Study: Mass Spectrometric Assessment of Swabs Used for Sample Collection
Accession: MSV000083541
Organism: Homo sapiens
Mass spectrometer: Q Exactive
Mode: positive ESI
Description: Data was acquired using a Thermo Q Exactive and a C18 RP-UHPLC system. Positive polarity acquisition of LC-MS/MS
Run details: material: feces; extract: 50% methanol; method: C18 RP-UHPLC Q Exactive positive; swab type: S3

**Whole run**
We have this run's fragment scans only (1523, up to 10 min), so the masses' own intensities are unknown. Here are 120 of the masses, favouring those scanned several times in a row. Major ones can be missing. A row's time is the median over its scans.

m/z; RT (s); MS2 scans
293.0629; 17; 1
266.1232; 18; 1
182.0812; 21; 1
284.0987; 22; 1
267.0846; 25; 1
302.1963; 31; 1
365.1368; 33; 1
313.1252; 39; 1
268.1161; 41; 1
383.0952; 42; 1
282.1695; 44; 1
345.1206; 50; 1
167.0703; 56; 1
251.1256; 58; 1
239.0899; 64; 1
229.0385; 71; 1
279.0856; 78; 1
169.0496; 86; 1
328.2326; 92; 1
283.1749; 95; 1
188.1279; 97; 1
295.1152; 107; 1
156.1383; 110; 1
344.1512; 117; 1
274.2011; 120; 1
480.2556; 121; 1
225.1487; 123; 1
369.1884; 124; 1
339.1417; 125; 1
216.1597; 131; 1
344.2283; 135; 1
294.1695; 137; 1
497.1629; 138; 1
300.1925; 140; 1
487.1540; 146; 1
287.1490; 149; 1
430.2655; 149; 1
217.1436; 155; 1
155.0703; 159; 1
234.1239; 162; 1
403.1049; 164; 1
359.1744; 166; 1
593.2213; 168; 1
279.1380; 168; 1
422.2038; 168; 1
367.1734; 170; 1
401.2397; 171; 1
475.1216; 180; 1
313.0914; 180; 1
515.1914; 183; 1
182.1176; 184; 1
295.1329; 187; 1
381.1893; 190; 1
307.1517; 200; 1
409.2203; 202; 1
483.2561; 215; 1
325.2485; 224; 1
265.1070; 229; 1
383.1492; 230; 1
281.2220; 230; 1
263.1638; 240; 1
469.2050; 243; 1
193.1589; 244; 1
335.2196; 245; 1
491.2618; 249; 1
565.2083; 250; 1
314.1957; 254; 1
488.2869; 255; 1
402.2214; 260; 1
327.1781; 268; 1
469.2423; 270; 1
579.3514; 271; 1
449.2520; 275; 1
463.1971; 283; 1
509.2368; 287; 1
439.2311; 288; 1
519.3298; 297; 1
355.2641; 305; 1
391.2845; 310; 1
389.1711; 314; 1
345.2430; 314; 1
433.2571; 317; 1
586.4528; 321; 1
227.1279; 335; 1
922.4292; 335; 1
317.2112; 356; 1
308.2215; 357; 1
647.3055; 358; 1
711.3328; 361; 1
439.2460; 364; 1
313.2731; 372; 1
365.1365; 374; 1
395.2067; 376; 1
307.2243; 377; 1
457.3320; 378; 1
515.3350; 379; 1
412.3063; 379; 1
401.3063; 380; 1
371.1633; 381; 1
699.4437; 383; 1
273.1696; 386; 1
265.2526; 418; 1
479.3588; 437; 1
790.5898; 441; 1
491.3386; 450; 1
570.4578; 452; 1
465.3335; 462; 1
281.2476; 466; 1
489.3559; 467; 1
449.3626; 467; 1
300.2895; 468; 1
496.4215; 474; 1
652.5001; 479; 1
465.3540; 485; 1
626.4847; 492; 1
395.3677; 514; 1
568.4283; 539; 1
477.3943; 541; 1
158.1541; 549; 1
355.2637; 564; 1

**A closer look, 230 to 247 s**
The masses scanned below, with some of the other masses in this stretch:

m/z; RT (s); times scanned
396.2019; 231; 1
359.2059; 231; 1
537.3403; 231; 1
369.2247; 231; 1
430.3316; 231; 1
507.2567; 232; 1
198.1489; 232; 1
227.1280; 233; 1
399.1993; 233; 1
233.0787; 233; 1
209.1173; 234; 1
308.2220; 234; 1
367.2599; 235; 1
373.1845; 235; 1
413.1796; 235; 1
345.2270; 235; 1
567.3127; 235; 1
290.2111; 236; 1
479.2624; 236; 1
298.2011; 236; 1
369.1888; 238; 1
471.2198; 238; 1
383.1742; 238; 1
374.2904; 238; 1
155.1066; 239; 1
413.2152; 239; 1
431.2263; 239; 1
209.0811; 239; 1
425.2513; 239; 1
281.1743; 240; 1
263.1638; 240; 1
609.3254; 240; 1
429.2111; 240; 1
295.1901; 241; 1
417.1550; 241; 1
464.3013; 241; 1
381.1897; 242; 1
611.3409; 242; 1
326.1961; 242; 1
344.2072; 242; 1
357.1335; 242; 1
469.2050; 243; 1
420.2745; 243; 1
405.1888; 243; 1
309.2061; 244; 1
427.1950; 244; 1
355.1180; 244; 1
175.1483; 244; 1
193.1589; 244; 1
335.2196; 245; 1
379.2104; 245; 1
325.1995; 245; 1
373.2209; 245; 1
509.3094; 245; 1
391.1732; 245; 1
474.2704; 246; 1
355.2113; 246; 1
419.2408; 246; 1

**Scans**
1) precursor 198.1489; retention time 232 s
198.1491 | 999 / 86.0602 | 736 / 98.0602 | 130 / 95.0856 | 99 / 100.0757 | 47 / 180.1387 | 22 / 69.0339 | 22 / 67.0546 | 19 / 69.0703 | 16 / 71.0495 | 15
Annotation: Composition C11H20NO2+; not identified further. (p = 1.00).
Annotated peaks: 198.1491 C11H20NO2+ (precursor) | 100.0757 C5H10NO+ loss of C6H10O | 98.0602 C5H8NO+ loss of C6H12O | 95.0856 C7H11+ loss of C4H9NO2 | 86.0602 C4H8NO+ loss of C7H12O

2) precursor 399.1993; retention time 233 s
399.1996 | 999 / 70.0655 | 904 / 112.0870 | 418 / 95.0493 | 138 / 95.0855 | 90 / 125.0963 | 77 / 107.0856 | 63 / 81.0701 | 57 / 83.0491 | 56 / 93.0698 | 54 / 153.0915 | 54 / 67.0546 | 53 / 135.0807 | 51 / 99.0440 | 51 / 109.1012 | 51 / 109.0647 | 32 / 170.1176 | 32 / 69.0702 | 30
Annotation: Fragments with one fitting formula: 153.0915 C9H13O2+, 135.0807 C9H11O+, 125.0963 C8H13O+, 112.0870 C5H10N3+, 109.1012 C8H13+, 107.0856 C8H11+, 99.0440 C5H7O2+, 95.0855 C7H11+, 95.0493 C6H7O+, 93.0698 C7H9+, 83.0491 C5H7O+, 81.0701 C6H9+, 70.0655 C4H8N+, 67.0546 C5H7+. Commonly read as 70.0655 (proline immonium), though other structures fit. Tentative formulas, best first: C16H27N6O6+, score 0.10.

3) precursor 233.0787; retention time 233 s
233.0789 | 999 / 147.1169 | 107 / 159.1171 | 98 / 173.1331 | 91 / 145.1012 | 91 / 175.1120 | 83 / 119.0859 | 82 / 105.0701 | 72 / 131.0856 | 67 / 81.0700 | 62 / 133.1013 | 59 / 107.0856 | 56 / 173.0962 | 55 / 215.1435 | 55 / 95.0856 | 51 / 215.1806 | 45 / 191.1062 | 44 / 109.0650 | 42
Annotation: C11H14NaO4+; most likely C11H14O4 as [M+Na]+. No structure assigned. (p = 0.73).
Annotated peaks: 233.0789 C11H14NaO4+ (precursor) | 131.0856 C10H11+ loss of CH3NaO4 | 119.0859 C9H11+ loss of C2H3NaO4 | 109.0650 C7H9O+ loss of C4H5NaO3 | 107.0856 C8H11+ loss of C3H3NaO4 | 105.0701 C8H9+ loss of C3H5NaO4 | 95.0856 C7H11+ loss of C4H3NaO4 | 81.0700 C6H9+ loss of C5H5NaO4

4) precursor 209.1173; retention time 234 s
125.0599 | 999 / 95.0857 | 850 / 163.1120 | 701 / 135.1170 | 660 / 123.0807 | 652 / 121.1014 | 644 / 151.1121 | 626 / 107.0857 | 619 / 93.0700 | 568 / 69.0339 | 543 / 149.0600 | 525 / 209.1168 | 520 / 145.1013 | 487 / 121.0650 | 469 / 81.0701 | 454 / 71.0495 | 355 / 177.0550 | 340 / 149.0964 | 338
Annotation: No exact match. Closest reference: Dihydrojasmonic Acid, CCCCCC1C(=O)CCC1CC(=O)O ([M+H-2H2O]+ 177.1274), shifted by +31.9898 (+O2). Ion formula C12H17O3+. The formula is firmer than the structure.
Annotated peaks: 209.1168 C12H17O3+ (precursor) | 149.0964 C10H13O+ loss of C2H4O2 | 149.0600 C9H9O2+ loss of C3H8O | 135.1170 C10H15+ loss of C2H2O3 | 125.0599 C7H9O2+ loss of C5H8O | 123.0807 C8H11O+ loss of C4H6O2 | 121.1014 C9H13+ loss of C3H4O3 | 121.0650 C8H9O+ loss of C4H8O2 | 107.0857 C8H11+ loss of C4H6O3 | 95.0857 C7H11+ loss of C5H6O3 | 93.0700 C7H9+ loss of C5H8O3 | 81.0701 C6H9+ loss of C6H8O3 | 71.0495 C4H7O+ loss of C8H10O2 | 69.0339 C4H5O+ loss of C8H12O2

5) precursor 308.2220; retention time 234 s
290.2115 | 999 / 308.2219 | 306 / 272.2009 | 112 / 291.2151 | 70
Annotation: C18H30NO3+; most likely C18H29NO3 as [M+H]+. No structure assigned. (p = 0.93).
Candidates for C18H29NO3 [M+H]+, with the chance of each: O=C1CCCC=C1CCCCCCCC1=CC(O)C(CO)N1 (in silico), p=0.06 | 1-hydroxy-12-(5-hydroxy-6-methylpyridin-2-yl)dodecan-6-one, Cc1nc(CCCCCCC(=O)CCCCCO)ccc1O, p=0.05 | other, p=0.89
Annotated peaks: 308.2219 C18H30NO3+ (precursor) | 290.2115 C18H28NO2+ loss of H2O | 272.2009 C18H26NO+ loss of 2 H2O

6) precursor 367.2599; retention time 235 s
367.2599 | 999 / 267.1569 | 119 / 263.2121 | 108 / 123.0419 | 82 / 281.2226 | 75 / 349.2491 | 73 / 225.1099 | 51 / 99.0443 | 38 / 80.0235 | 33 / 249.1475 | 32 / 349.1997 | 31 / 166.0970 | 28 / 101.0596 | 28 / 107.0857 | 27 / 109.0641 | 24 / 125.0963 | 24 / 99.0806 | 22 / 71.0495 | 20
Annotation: Losses from the precursor: H2O to 349.2491. Fragments with one fitting formula: 125.0963 C8H13O+, 107.0857 C8H11+, 101.0596 C5H9O2+, 99.0806 C6H11O+, 99.0443 C5H7O2+, 71.0495 C4H7O+.

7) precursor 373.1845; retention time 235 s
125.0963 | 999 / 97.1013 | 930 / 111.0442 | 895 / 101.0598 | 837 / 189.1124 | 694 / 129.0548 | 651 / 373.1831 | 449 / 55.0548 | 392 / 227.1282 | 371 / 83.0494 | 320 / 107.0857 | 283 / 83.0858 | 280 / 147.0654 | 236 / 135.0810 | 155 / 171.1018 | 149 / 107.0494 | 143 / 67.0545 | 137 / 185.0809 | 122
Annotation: Fragments with one fitting formula: 171.1018 C9H15O3+, 135.0810 C9H11O+, 129.0548 C6H9O3+, 125.0963 C8H13O+, 111.0442 C6H7O2+, 107.0857 C8H11+, 107.0494 C7H7O+, 101.0598 C5H9O2+, 97.1013 C7H13+, 83.0858 C6H11+, 83.0494 C5H7O+, 67.0545 C5H7+, 55.0548 C4H7+. Tentative formulas, best first: C18H29O8+, score 0.37.

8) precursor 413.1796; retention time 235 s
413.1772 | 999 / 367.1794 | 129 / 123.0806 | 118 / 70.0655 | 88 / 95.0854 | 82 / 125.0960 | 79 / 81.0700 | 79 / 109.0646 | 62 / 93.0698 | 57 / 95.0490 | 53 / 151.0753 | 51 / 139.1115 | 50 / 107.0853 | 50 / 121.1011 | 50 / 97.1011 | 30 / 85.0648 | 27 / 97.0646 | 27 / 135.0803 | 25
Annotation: Fragments with one fitting formula: 125.0960 C8H13O+, 123.0806 C8H11O+, 121.1011 C9H13+, 107.0853 C8H11+, 97.1011 C7H13+, 95.0854 C7H11+, 93.0698 C7H9+, 85.0648 C5H9O+, 81.0700 C6H9+, 70.0655 C4H8N+. Commonly read as 70.0655 (proline immonium), though other structures fit.

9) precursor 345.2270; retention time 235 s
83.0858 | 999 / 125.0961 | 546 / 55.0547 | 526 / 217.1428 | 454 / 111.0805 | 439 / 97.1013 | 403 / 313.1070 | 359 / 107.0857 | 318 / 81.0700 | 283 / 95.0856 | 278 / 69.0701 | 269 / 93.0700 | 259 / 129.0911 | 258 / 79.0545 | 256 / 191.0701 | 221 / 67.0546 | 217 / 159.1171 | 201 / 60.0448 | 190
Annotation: Ion formula probably C18H33O6+.
Annotated peaks: 217.1428 C11H21O4+ loss of C7H12O2 | 159.1171 C12H15+ | 129.0911 C7H13O2+ | 125.0961 C8H13O+ | 111.0805 C7H11O+ | 107.0857 C8H11+ | 97.1013 C7H13+ | 95.0856 C7H11+ | 93.0700 C7H9+ | 83.0858 C6H11+ | 81.0700 C6H9+ | 79.0545 C6H7+ | 69.0701 C5H9+ | 67.0546 C5H7+ | 55.0547 C4H7+

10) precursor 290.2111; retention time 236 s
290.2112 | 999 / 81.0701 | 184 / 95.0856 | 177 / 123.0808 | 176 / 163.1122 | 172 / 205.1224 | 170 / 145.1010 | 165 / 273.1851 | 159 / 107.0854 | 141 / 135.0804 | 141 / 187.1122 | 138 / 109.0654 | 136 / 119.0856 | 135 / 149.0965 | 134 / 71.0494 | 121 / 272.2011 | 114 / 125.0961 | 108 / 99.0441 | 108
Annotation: Composition C18H28NO2+; not identified further. (p = 1.00).
Annotated peaks: 290.2112 C18H28NO2+ (precursor) | 273.1851 C18H25O2+ loss of NH3 | 272.2011 C18H26NO+ loss of H2O | 205.1224 C13H17O2+ loss of C5H11N | 187.1122 C13H15O+ loss of C5H13NO | 163.1122 C11H15O+ loss of C7H13NO | 149.0965 C10H13O+ loss of C8H15NO | 145.1010 C11H13+ loss of C7H15NO2 | 135.0804 C9H11O+ loss of C9H17NO | 125.0961 C8H13O+ loss of C10H15NO | 123.0808 C8H11O+ loss of C10H17NO | 119.0856 C9H11+ loss of C9H17NO2 | 109.0654 C7H9O+ loss of C11H19NO | 107.0854 C8H11+ loss of C10H17NO2 | 99.0441 C5H7O2+ loss of C13H21N | 95.0856 C7H11+ loss of C11H17NO2 | 81.0701 C6H9+ | 71.0494 C4H7O+

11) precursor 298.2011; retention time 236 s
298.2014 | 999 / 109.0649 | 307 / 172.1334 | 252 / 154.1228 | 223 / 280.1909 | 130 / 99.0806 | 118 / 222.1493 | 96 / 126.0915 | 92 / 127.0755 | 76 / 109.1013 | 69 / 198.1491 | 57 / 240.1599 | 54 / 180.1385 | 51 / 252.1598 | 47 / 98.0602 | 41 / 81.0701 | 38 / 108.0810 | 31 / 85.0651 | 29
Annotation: Composition C16H28NO4+; not identified further. (p = 1.00).
Annotated peaks: 298.2014 C16H28NO4+ (precursor) | 280.1909 C16H26NO3+ loss of H2O | 252.1598 C14H22NO3+ loss of C2H6O | 240.1599 C13H22NO3+ loss of C3H6O | 222.1493 C13H20NO2+ loss of C3H8O2 | 198.1491 C11H20NO2+ loss of C5H8O2 | 180.1385 C11H18NO+ loss of C5H10O3 | 172.1334 C9H18NO2+ loss of C7H10O2 | 154.1228 C9H16NO+ loss of C7H12O3 | 127.0755 C7H11O2+ loss of C9H17NO2 | 126.0915 C7H12NO+ loss of C9H16O3 | 109.1013 C8H13+ loss of C8H15NO4 | 109.0649 C7H9O+ loss of C9H19NO3 | 108.0810 C7H10N+ loss of C9H18O4 | 99.0806 C6H11O+ loss of C10H17NO3 | 98.0602 C5H8NO+ | 85.0651 C5H9O+ | 81.0701 C6H9+

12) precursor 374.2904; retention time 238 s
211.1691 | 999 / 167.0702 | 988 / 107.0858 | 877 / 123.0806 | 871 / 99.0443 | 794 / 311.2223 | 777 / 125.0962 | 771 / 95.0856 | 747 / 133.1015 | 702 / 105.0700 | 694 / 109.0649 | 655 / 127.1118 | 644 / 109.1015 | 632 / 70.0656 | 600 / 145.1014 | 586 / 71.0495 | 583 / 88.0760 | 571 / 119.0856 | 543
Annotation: Precursor ion composition C20H40NO5+; no structure assigned.
Annotated peaks: 311.2223 C18H31O4+ | 211.1691 C13H23O2+ loss of C7H17NO3 | 167.0702 C9H11O3+ | 145.1014 C11H13+ | 133.1015 C10H13+ | 127.1118 C8H15O+ | 125.0962 C8H13O+ | 123.0806 C8H11O+ | 119.0856 C9H11+ | 109.1015 C8H13+ | 109.0649 C7H9O+ | 107.0858 C8H11+ | 105.0700 C8H9+ | 99.0443 C5H7O2+ | 95.0856 C7H11+ | 71.0495 C4H7O+

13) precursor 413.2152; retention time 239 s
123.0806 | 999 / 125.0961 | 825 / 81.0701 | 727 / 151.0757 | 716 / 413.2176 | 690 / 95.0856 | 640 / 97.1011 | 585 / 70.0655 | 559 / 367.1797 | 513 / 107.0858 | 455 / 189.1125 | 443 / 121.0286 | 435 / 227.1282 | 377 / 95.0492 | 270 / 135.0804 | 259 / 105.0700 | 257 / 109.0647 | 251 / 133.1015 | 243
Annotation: Fragments with one fitting formula: 135.0804 C9H11O+, 133.1015 C10H13+, 125.0961 C8H13O+, 123.0806 C8H11O+, 109.0647 C7H9O+, 107.0858 C8H11+, 105.0700 C8H9+, 97.1011 C7H13+, 95.0856 C7H11+, 95.0492 C6H7O+, 81.0701 C6H9+, 70.0655 C4H8N+. Commonly read as 70.0655 (proline immonium), though other structures fit.

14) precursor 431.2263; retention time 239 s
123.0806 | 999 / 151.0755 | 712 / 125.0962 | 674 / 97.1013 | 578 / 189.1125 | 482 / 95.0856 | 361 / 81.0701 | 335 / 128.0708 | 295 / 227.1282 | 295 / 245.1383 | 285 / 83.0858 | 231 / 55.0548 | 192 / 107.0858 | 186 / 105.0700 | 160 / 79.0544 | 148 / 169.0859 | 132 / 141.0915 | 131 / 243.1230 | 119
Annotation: Fragments with one fitting formula: 141.0915 C8H13O2+, 128.0708 C6H10NO2+, 125.0962 C8H13O+, 123.0806 C8H11O+, 107.0858 C8H11+, 105.0700 C8H9+, 97.1013 C7H13+, 95.0856 C7H11+, 83.0858 C6H11+, 81.0701 C6H9+, 79.0544 C6H7+, 55.0548 C4H7+. Tentative formulas, best first: C20H32N4NaO5+, score 0.12.

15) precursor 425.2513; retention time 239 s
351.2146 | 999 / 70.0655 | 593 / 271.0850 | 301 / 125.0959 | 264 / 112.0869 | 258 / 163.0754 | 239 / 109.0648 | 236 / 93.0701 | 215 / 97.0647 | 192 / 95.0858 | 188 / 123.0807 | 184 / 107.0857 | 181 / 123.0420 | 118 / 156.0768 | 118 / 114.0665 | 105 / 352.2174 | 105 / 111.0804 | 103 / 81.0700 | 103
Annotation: Fragments with one fitting formula: 156.0768 C6H10N3O2+, 123.0807 C8H11O+, 114.0665 C4H8N3O+, 112.0869 C5H10N3+, 111.0804 C7H11O+, 109.0648 C7H9O+, 107.0857 C8H11+, 97.0647 C6H9O+, 95.0858 C7H11+, 93.0701 C7H9+, 81.0700 C6H9+, 70.0655 C4H8N+. Commonly read as 70.0655 (proline immonium), though other structures fit.

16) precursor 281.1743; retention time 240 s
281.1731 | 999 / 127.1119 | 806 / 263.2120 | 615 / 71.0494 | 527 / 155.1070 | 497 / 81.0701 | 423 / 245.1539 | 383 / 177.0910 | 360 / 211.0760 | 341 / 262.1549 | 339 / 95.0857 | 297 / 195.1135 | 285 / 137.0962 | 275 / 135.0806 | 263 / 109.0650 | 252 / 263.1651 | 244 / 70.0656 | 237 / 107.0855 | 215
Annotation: Losses from the precursor: H2O to 263.1651, 2 H2O to 245.1539. Fragments with one fitting formula: 155.1070 C9H15O2+, 137.0962 C9H13O+, 135.0806 C9H11O+, 127.1119 C8H15O+, 109.0650 C7H9O+, 107.0855 C8H11+, 95.0857 C7H11+, 81.0701 C6H9+, 71.0494 C4H7O+, 70.0656 C4H8N+. Commonly read as 70.0656 (proline immonium), though other structures fit.

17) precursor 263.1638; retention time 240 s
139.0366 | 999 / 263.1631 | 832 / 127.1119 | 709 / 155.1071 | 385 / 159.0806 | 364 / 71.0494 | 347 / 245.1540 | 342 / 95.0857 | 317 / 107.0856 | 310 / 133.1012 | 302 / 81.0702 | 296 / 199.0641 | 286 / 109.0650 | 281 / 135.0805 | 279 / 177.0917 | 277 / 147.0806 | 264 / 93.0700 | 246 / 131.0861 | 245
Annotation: Composition C16H23O3+; not identified further. (p = 1.00).
Annotated peaks: 263.1631 C16H23O3+ (precursor) | 245.1540 C16H21O2+ loss of H2O | 177.0917 C11H13O2+ loss of C5H10O | 159.0806 C11H11O+ loss of C5H12O2 | 155.1071 C9H15O2+ loss of C7H8O | 147.0806 C10H11O+ loss of C6H12O2 | 135.0805 C9H11O+ loss of C7H12O2 | 133.1012 C10H13+ loss of C6H10O3 | 131.0861 C10H11+ loss of C6H12O3 | 127.1119 C8H15O+ loss of C8H8O2 | 109.0650 C7H9O+ loss of C9H14O2 | 107.0856 C8H11+ loss of C8H12O3 | 95.0857 C7H11+ loss of C9H12O3 | 93.0700 C7H9+ loss of C9H14O3 | 81.0702 C6H9+ loss of C10H14O3 | 71.0494 C4H7O+ loss of C12H16O2

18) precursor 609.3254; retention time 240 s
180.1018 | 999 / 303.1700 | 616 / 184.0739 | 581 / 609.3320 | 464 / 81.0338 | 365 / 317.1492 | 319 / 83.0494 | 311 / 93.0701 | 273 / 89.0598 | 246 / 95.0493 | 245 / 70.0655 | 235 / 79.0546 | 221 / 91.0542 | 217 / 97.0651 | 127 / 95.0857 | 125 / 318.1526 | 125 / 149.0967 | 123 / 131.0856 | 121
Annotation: Fragments with one fitting formula: 149.0967 C10H13O+, 131.0856 C10H11+, 97.0651 C6H9O+, 95.0857 C7H11+, 95.0493 C6H7O+, 93.0701 C7H9+, 91.0542 C7H7+, 89.0598 C4H9O2+, 83.0494 C5H7O+, 81.0338 C5H5O+, 79.0546 C6H7+, 70.0655 C4H8N+. Commonly read as 91.0542 (benzyl or tropylium), 89.0598 (polyethylene glycol unit), 70.0655 (proline immonium), though other structures fit.

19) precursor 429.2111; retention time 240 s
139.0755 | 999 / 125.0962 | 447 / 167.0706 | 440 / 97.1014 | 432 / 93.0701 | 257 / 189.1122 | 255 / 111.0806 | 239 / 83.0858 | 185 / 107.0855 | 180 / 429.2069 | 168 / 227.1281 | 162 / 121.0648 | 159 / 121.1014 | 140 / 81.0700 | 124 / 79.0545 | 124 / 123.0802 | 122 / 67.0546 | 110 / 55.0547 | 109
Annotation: Composition C21H33O9+; not identified further. (p = 0.95).
Annotated peaks: 227.1281 C12H19O4+ | 189.1122 C9H17O4+ | 167.0706 C9H11O3+ | 139.0755 C8H11O2+ | 125.0962 C8H13O+ | 123.0802 C8H11O+ | 121.1014 C9H13+ | 121.0648 C8H9O+ | 111.0806 C7H11O+ | 107.0855 C8H11+ | 97.1014 C7H13+ | 93.0701 C7H9+ | 83.0858 C6H11+ | 81.0700 C6H9+ | 79.0545 C6H7+ | 67.0546 C5H7+ | 55.0547 C4H7+

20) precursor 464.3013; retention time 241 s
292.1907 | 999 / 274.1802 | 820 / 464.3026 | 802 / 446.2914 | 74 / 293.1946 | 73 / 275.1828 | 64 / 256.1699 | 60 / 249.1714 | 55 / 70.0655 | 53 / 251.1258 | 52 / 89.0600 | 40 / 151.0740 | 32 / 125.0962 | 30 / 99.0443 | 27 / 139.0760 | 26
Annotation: Composition C26H42NO6+; not identified further. (p = 0.93).
Annotated peaks: 464.3026 C26H42NO6+ (precursor) | 446.2914 C26H40NO5+ loss of H2O | 292.1907 C17H26NO3+ loss of C9H16O3 | 274.1802 C17H24NO2+ loss of C9H18O4 | 256.1699 C17H22NO+ | 70.0655 C4H8N+

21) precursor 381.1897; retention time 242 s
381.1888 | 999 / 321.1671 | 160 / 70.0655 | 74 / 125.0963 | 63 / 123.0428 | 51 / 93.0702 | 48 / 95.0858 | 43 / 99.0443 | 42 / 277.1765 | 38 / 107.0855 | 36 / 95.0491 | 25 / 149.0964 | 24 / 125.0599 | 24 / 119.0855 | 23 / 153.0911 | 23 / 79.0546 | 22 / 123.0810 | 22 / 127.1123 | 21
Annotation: Fragments with one fitting formula: 149.0964 C10H13O+, 127.1123 C8H15O+, 125.0963 C8H13O+, 125.0599 C7H9O2+, 123.0810 C8H11O+, 119.0855 C9H11+, 107.0855 C8H11+, 99.0443 C5H7O2+, 95.0858 C7H11+, 95.0491 C6H7O+, 93.0702 C7H9+, 79.0546 C6H7+, 70.0655 C4H8N+. Commonly read as 70.0655 (proline immonium), though other structures fit.

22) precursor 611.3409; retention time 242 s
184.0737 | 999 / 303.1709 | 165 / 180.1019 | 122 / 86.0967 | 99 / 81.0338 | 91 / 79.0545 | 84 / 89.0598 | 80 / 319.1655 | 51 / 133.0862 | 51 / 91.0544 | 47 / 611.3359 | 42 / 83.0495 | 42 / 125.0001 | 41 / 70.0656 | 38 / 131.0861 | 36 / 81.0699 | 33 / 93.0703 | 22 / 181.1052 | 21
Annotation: Fragments with one fitting formula: 133.0862 C6H13O3+, 89.0598 C4H9O2+, 86.0967 C5H12N+, 81.0338 C5H5O+, 79.0545 C6H7+.

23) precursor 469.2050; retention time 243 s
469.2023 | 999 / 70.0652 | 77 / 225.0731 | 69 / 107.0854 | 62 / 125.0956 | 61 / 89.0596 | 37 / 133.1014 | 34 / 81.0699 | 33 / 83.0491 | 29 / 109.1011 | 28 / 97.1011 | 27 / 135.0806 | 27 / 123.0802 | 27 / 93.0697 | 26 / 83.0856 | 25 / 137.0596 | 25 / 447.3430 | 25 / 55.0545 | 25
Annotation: Fragments with one fitting formula: 135.0806 C9H11O+, 133.1014 C10H13+, 109.1011 C8H13+, 107.0854 C8H11+, 97.1011 C7H13+, 93.0697 C7H9+, 89.0596 C4H9O2+, 83.0856 C6H11+, 83.0491 C5H7O+, 81.0699 C6H9+, 70.0652 C4H8N+, 55.0545 C4H7+. Commonly read as 89.0596 (polyethylene glycol unit), 70.0652 (proline immonium), though other structures fit.

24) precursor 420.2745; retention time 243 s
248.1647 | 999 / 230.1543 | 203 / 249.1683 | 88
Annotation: Ion formula probably C24H38NO5+. This ion alone may not settle the call. (p = 0.55).
Annotated peaks: 248.1647 C15H22NO2+ loss of C9H16O3 | 230.1543 C15H20NO+ loss of C9H18O4

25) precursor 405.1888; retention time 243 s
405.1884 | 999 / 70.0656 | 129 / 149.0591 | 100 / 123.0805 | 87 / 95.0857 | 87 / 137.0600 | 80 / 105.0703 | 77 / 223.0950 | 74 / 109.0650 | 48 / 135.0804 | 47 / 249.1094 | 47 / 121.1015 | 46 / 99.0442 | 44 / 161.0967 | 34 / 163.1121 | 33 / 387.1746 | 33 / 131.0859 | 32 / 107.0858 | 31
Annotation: Fragments with one fitting formula: 163.1121 C11H15O+, 135.0804 C9H11O+, 131.0859 C10H11+, 123.0805 C8H11O+, 121.1015 C9H13+, 109.0650 C7H9O+, 107.0858 C8H11+, 105.0703 C8H9+, 99.0442 C5H7O2+, 95.0857 C7H11+, 70.0656 C4H8N+. Commonly read as 70.0656 (proline immonium), though other structures fit.

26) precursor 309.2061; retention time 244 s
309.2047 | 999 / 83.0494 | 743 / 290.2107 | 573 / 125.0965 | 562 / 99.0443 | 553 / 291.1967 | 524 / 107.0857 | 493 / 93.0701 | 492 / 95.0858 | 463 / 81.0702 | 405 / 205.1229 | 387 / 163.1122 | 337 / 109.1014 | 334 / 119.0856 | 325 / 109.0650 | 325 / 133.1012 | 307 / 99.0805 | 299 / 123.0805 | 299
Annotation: Losses from the precursor: H2O to 291.1967. Fragments with one fitting formula: 163.1122 C11H15O+, 133.1012 C10H13+, 125.0965 C8H13O+, 123.0805 C8H11O+, 119.0856 C9H11+, 109.1014 C8H13+, 109.0650 C7H9O+, 107.0857 C8H11+, 99.0805 C6H11O+, 99.0443 C5H7O2+, 95.0858 C7H11+, 93.0701 C7H9+, 83.0494 C5H7O+, 81.0702 C6H9+.

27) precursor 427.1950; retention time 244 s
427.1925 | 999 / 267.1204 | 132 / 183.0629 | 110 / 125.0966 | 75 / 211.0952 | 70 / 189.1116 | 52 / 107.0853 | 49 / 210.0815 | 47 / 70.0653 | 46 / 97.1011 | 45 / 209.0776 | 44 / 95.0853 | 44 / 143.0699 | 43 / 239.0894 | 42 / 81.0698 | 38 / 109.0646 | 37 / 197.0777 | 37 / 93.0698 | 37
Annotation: Fragments with one fitting formula: 125.0966 C8H13O+, 109.0646 C7H9O+, 107.0853 C8H11+, 97.1011 C7H13+, 95.0853 C7H11+, 93.0698 C7H9+, 81.0698 C6H9+, 70.0653 C4H8N+. Commonly read as 70.0653 (proline immonium), though other structures fit.

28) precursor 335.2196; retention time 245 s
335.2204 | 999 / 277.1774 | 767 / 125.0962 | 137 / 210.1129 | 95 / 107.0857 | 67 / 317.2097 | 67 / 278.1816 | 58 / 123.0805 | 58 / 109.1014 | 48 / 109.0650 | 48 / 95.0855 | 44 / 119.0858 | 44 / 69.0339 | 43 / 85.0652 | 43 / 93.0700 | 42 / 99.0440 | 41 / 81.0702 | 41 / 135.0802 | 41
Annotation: C18H32NaO4+; most likely C18H32O4 as [M+Na]+. No structure assigned. A better scan would help confirm this. (p = 0.90).
Annotated peaks: 335.2204 C18H32NaO4+ (precursor) | 317.2097 C18H30NaO3+ loss of H2O | 277.1774 C15H26NaO3+ loss of C3H6O | 135.0802 C9H11O+ | 125.0962 C8H13O+ | 123.0805 C8H11O+ | 119.0858 C9H11+ | 109.1014 C8H13+ | 109.0650 C7H9O+ | 107.0857 C8H11+ | 99.0440 C5H7O2+ | 95.0855 C7H11+ | 93.0700 C7H9+ | 85.0652 C5H9O+ | 81.0702 C6H9+ | 69.0339 C4H5O+

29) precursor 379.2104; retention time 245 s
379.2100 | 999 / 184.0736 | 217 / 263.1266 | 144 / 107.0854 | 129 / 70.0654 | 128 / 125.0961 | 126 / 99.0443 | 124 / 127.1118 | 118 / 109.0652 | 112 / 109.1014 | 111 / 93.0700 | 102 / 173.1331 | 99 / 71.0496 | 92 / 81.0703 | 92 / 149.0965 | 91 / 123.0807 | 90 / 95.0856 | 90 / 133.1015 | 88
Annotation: Fragments with one fitting formula: 173.1331 C13H17+, 149.0965 C10H13O+, 133.1015 C10H13+, 127.1118 C8H15O+, 125.0961 C8H13O+, 123.0807 C8H11O+, 109.1014 C8H13+, 109.0652 C7H9O+, 107.0854 C8H11+, 99.0443 C5H7O2+, 95.0856 C7H11+, 93.0700 C7H9+, 81.0703 C6H9+, 71.0496 C4H7O+, 70.0654 C4H8N+. Commonly read as 70.0654 (proline immonium), though other structures fit.

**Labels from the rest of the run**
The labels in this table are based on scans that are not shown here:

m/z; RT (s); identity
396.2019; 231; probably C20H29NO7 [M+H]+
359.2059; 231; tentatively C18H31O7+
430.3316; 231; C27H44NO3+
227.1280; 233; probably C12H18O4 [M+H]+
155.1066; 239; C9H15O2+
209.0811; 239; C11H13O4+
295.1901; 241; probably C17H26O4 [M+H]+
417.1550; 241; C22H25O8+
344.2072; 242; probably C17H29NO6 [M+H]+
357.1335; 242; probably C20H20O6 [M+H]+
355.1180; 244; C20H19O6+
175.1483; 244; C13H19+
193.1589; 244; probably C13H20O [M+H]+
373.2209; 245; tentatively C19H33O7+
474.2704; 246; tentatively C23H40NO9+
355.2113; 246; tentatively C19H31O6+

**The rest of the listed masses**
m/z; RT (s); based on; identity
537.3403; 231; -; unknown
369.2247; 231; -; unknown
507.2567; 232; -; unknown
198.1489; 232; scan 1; C11H20NO2+
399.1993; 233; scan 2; unknown
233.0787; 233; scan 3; probably C11H14O4 [M+Na]+
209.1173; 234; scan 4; C12H17O3+
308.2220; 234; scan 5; probably C18H29NO3 [M+H]+
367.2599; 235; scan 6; unknown
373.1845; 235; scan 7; unknown
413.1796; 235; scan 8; unknown
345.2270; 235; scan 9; tentatively C18H33O6+
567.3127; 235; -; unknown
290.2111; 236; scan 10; C18H28NO2+
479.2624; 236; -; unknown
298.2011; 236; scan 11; C16H28NO4+
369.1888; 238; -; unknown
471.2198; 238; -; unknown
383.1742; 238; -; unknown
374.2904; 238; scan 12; C20H40NO5+
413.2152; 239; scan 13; unknown
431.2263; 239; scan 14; unknown
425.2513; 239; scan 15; unknown
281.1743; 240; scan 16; unknown
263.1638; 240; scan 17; C16H23O3+
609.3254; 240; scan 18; unknown
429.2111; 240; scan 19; C21H33O9+
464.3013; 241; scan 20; C26H42NO6+
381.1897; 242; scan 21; unknown
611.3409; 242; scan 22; unknown
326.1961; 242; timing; probably [M+H-H2O]+ of the molecule that gives 344.2072 (C17H29NO6)
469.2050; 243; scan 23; unknown
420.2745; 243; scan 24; tentatively C24H38NO5+
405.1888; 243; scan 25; unknown
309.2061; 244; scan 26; unknown
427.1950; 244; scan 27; unknown
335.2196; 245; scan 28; probably C18H32O4 [M+Na]+
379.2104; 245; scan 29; unknown
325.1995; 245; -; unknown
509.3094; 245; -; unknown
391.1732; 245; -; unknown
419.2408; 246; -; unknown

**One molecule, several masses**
- At 242 s, 2 masses probably come from one molecule, C17H29NO6: 344.2072 [M+H]+ and 326.1961 [M+H-H2O]+.